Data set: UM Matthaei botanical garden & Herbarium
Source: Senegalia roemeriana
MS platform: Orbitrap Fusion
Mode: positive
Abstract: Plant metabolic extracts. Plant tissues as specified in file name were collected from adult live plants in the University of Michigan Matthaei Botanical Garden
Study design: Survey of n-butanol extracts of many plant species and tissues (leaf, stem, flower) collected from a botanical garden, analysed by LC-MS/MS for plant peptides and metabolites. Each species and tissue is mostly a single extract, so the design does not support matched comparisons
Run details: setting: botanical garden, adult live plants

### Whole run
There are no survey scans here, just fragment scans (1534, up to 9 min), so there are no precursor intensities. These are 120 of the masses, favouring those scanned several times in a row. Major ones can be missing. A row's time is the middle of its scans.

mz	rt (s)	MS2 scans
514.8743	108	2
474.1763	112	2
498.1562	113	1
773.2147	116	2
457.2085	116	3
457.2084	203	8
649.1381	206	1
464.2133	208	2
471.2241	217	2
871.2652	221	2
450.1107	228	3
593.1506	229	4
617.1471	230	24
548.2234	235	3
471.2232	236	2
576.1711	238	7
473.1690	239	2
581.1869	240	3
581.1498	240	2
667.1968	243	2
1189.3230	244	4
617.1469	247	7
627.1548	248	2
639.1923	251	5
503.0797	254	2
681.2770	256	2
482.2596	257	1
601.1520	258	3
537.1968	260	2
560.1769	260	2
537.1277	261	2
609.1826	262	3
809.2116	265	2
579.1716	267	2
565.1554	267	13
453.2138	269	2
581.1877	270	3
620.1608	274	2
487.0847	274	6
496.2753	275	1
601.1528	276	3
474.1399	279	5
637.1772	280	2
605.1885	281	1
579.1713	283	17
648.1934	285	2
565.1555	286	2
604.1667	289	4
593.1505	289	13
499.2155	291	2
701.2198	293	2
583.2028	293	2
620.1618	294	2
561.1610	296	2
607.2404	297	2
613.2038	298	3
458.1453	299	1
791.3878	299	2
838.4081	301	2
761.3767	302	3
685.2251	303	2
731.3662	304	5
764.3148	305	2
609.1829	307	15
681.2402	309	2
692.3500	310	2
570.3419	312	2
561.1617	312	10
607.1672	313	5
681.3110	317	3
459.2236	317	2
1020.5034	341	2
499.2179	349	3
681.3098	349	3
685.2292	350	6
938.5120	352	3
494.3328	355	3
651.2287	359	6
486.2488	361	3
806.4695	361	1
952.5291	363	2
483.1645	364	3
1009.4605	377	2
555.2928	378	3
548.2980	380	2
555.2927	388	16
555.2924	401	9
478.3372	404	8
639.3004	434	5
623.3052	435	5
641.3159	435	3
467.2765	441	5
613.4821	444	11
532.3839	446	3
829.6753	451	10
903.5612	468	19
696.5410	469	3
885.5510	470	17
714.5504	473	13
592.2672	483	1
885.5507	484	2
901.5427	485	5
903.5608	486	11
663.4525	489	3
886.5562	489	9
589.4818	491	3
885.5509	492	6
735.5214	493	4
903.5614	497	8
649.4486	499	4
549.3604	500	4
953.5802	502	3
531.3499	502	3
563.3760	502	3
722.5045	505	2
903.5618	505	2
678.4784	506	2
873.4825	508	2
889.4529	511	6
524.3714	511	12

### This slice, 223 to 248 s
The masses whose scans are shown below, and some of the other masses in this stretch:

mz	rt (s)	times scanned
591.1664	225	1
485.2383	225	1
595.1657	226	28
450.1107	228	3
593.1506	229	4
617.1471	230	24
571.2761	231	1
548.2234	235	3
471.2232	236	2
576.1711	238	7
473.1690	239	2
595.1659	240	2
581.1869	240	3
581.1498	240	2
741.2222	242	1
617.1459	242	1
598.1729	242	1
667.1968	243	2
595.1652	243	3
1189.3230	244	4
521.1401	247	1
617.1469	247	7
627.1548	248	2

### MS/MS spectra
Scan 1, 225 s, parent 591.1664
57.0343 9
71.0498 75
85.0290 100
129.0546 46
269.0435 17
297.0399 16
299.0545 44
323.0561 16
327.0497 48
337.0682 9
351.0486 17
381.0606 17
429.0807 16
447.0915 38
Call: Best ion formula, uncertain: C26H32NaO14+. This scan alone may not settle the call.
Ranked candidates for C26H32O14 [M+Na]+:
- O=C(OCc1ccccc1)c1c(OC2OC(CO)C(O)C(O)C2O)cccc1OC1OC(CO)C(O)C(O)C1O 0.13
- O=C(OCc1ccccc1)c1cccc(OC2OC(CO)C(O)C(O)C2O)c1OC1OC(CO)C(O)C(O)C1O 0.06
- not listed 0.81

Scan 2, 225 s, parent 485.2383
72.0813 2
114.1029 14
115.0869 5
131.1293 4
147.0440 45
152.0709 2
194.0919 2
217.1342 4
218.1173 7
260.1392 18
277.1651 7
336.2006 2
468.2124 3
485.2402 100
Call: Best ion formula, uncertain: C24H37O10+. Another ion of the same compound would help confirm this.

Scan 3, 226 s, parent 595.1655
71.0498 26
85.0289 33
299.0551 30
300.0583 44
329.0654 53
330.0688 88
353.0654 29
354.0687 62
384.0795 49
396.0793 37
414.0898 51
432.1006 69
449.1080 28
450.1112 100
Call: Ion formula C27H31O15+; adduct and structure open. Some main peaks are unassigned, so the spectrum may be mixed.

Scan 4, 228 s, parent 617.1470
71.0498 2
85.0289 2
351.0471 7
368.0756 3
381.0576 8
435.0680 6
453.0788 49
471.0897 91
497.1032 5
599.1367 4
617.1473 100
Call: Likely 2''-O-rhamnosylisoorietin, CC1OC(OC2C(c3c(O)cc4oc(-c5ccc(O)c(O)c5)cc(=O)c4c3O)OC(CO)C(O)C2O)C(O)C(O)C1O or a close isomer (C27H30O15, [M+Na]+).
Ranked candidates for C27H30O15 [M+Na]+:
- 2''-O-rhamnosylisoorietin, CC1OC(OC2C(c3c(O)cc4oc(-c5ccc(O)c(O)c5)cc(=O)c4c3O)OC(CO)C(O)C2O)C(O)C(O)C1O 0.26
- Orientin 2''-O-rhamnoside, CC1OC(OC2C(c3c(O)cc(O)c4c(=O)cc(-c5ccc(O)c(O)c5)oc34)OC(CO)C(O)C2O)C(O)C(O)C1O 0.06
- CC1OC(OC2C(c3c(O)cc(O)c4c(=O)c(O)c(-c5ccc(O)cc5)oc34)OC(CO)C(O)C2O)C(O)C(O)C1O 0.03
- not listed 0.65

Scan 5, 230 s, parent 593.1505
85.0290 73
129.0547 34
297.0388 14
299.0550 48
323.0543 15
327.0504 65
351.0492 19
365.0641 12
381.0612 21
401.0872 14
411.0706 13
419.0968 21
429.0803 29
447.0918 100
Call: C27H29O15+; most likely C27H28O15 as [M+H]+. No structure assigned.
Ranked candidates for C27H28O15 [M+H]+:
- CC1OC(O)(c2c(O)cc3oc(-c4ccc(O)c(O)c4)cc(=O)c3c2O)C(OC2OC(C)C(O)C(O)C2O)C(=O)C1O 0.07
- CC1OC(OC2C(c3c(O)cc4oc5oc6cc(O)ccc6c5c(=O)c4c3O)OC(CO)C(O)C2O)C(O)C(O)C1O (in silico) 0.03
- not listed 0.90

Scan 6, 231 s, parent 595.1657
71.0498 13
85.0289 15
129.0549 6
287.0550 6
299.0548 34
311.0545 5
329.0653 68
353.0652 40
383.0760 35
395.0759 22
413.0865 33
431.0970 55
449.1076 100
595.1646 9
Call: Ion formula C27H31O15+; adduct and structure open.

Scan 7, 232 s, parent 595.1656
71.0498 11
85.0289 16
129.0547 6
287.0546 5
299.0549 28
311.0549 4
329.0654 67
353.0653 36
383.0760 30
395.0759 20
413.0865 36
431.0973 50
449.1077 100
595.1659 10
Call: Ion formula C27H31O15+; adduct and structure open.

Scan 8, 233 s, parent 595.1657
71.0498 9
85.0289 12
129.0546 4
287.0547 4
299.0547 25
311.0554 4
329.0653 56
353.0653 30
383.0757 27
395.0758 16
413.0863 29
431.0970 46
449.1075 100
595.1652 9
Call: Ion formula C27H31O15+; adduct and structure open.

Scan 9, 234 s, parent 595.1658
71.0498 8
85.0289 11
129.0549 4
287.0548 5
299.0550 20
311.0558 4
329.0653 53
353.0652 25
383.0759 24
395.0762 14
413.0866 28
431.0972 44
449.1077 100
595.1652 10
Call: Ion formula C27H31O15+; adduct and structure open.

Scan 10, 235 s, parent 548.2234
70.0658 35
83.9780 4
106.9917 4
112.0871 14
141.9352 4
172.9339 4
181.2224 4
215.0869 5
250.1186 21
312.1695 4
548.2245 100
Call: Fragments with one fitting formula: 112.0871 C5H10N3+, 70.0658 C4H8N+.

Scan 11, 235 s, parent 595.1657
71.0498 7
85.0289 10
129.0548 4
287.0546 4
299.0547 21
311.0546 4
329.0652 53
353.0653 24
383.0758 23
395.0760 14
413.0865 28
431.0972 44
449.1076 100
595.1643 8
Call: Ion formula C27H31O15+; adduct and structure open.

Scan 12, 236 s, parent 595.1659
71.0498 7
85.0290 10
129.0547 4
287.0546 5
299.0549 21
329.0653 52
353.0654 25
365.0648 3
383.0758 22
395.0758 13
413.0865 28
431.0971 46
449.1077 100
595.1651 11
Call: Ion formula C27H31O15+; adduct and structure open.

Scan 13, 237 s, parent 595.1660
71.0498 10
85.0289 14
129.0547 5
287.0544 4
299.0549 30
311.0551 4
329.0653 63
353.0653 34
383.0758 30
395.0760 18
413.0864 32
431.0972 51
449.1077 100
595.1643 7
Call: Ion formula C27H31O15+; adduct and structure open.

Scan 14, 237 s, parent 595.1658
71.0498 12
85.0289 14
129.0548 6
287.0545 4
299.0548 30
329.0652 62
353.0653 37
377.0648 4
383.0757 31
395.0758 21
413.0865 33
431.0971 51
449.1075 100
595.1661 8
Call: Ion formula C27H31O15+; adduct and structure open.

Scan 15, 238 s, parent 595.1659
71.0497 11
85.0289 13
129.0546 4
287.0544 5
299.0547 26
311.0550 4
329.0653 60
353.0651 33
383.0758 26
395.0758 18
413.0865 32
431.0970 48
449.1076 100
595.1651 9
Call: Ion formula C27H31O15+; adduct and structure open.

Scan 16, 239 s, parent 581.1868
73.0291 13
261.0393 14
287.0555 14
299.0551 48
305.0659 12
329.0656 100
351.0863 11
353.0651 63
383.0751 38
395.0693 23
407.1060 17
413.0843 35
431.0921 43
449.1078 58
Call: C27H33O14+; most likely C27H32O14 as [M+H]+. No structure assigned. This scan alone may not settle the call.

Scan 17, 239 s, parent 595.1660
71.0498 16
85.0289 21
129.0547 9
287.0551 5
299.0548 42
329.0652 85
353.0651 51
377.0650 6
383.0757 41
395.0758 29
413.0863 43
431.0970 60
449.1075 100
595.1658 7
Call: Ion formula C27H31O15+; adduct and structure open.

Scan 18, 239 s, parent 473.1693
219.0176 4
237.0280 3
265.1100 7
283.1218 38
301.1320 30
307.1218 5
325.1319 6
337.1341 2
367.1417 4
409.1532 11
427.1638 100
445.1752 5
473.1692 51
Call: Formula candidates: C27H25N2O6+, score 0.27. Losses from the precursor: CH2O2 to 427.1638, CH2O2 + H2O to 409.1532.

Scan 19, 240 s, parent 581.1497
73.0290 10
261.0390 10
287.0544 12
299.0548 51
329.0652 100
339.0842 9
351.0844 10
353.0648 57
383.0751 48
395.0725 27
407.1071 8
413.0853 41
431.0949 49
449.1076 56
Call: Ion formula C26H29O15+; adduct and structure open. Class: Flavonoids.

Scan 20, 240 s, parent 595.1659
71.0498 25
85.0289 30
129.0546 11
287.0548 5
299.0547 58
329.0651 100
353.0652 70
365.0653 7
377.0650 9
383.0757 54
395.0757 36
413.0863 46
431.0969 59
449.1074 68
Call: Ion formula C27H31O15+; adduct and structure open.

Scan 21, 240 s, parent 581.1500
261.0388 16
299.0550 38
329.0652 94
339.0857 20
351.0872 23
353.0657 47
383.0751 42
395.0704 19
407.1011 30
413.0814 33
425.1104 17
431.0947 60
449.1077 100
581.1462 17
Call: Ion formula C26H29O15+; adduct and structure open.

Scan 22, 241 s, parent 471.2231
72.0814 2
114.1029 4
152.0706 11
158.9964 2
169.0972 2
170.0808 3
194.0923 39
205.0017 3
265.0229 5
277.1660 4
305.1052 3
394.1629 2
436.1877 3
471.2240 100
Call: Best ion formula, uncertain: C23H35O10+. Another ion of the same compound would help confirm this.

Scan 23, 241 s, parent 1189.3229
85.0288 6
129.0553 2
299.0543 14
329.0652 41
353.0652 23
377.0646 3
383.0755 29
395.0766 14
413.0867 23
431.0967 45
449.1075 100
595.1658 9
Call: Ion formula C54H61O30+; adduct and structure open.
Ranked candidates for C27H30O15 [2M+H]+:
- 2''-O-rhamnosylisoorietin, CC1OC(OC2C(c3c(O)cc4oc(-c5ccc(O)c(O)c5)cc(=O)c4c3O)OC(CO)C(O)C2O)C(O)C(O)C1O 0.08
- Orientin 2''-O-rhamnoside, CC1OC(OC2C(c3c(O)cc(O)c4c(=O)cc(-c5ccc(O)c(O)c5)oc34)OC(CO)C(O)C2O)C(O)C(O)C1O 0.06
- CC1OC(OC2C(c3c(O)cc(O)c4c(=O)c(O)c(-c5ccc(O)cc5)oc34)OC(CO)C(O)C2O)C(O)C(O)C1O 0.04
- not listed 0.82

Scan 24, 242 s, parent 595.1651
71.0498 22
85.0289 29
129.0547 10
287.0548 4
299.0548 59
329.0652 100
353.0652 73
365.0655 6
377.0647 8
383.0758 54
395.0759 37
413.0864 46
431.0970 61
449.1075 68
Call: Ion formula C27H31O15+; adduct and structure open.

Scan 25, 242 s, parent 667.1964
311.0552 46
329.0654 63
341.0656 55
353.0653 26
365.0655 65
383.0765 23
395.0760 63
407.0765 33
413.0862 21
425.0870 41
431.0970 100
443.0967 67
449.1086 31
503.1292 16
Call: Formula candidates: C33H35N2O11S+, score 0.09.

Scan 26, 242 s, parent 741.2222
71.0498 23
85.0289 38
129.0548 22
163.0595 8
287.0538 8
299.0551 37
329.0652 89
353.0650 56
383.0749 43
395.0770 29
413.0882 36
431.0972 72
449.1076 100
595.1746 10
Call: C33H41O19+; most likely C33H40O19 as [M+H]+. No structure assigned. Class: Flavonoids.

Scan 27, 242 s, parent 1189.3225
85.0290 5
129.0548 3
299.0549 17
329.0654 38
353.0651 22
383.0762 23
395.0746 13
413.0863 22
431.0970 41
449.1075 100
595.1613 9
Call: Ion formula C54H61O30+; adduct and structure open.
Ranked candidates for C27H30O15 [2M+H]+:
- 2''-O-rhamnosylisoorietin, CC1OC(OC2C(c3c(O)cc4oc(-c5ccc(O)c(O)c5)cc(=O)c4c3O)OC(CO)C(O)C2O)C(O)C(O)C1O 0.08
- Orientin 2''-O-rhamnoside, CC1OC(OC2C(c3c(O)cc(O)c4c(=O)cc(-c5ccc(O)c(O)c5)oc34)OC(CO)C(O)C2O)C(O)C(O)C1O 0.06
- CC1OC(OC2C(c3c(O)cc(O)c4c(=O)c(O)c(-c5ccc(O)cc5)oc34)OC(CO)C(O)C2O)C(O)C(O)C1O 0.04
- not listed 0.82

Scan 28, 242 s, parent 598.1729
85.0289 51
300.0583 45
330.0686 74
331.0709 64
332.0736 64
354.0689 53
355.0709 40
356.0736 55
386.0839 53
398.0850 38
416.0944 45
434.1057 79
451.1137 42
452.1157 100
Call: Losses from the precursor: C6H10O4 to 452.1157. Fragments with one fitting formula: 85.0289 C4H5O2+.

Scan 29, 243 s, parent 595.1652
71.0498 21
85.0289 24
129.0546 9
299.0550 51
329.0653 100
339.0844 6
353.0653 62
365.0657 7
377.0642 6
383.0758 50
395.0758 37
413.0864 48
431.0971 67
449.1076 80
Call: Ion formula C27H31O15+; adduct and structure open.

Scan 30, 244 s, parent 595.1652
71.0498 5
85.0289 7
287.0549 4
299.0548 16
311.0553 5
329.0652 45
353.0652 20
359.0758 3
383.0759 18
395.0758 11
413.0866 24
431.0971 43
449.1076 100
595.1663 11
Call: Ion formula C27H31O15+; adduct and structure open.

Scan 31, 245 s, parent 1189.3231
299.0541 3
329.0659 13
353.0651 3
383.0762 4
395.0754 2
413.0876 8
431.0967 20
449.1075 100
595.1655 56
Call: Ion formula C54H61O30+; adduct and structure open.

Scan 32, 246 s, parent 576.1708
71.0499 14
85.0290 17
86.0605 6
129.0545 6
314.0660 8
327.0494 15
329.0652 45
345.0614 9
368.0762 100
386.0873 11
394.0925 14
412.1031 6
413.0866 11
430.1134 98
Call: Best ion formula, uncertain: C27H30NO13+.

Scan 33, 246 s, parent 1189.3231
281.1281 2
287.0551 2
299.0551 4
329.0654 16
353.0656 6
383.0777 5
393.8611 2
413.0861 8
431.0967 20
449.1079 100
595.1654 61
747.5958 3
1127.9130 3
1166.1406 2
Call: Ion formula C54H61O30+; adduct and structure open.

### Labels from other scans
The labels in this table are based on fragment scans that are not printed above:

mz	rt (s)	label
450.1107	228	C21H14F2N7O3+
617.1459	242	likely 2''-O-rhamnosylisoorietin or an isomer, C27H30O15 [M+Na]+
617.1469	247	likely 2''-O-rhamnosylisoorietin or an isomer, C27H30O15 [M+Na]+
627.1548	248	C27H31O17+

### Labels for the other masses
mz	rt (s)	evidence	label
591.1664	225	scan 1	tentatively C26H32NaO14+
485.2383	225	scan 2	tentatively C24H37O10+
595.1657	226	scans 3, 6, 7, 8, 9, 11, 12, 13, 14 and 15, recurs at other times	probably C27H31O15+ (the spectrum may be mixed) (perhaps background, or a peak's tail)
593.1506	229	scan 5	probably C27H28O15 [M+H]+
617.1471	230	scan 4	likely 2''-O-rhamnosylisoorietin or an isomer, C27H30O15 [M+Na]+
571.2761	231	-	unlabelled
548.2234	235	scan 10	unlabelled
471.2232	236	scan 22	tentatively C23H35O10+
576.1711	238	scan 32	tentatively C27H30NO13+
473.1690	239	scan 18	unlabelled
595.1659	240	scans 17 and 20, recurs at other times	C27H31O15+ (perhaps background, or a peak's tail)
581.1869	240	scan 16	probably C27H32O14 [M+H]+
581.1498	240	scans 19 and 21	C26H29O15+
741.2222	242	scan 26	probably C33H40O19 [M+H]+
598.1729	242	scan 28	unlabelled
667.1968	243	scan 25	unlabelled
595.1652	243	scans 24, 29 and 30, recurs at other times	C27H31O15+ (perhaps background, or a peak's tail)
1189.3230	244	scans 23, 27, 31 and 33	C54H61O30+
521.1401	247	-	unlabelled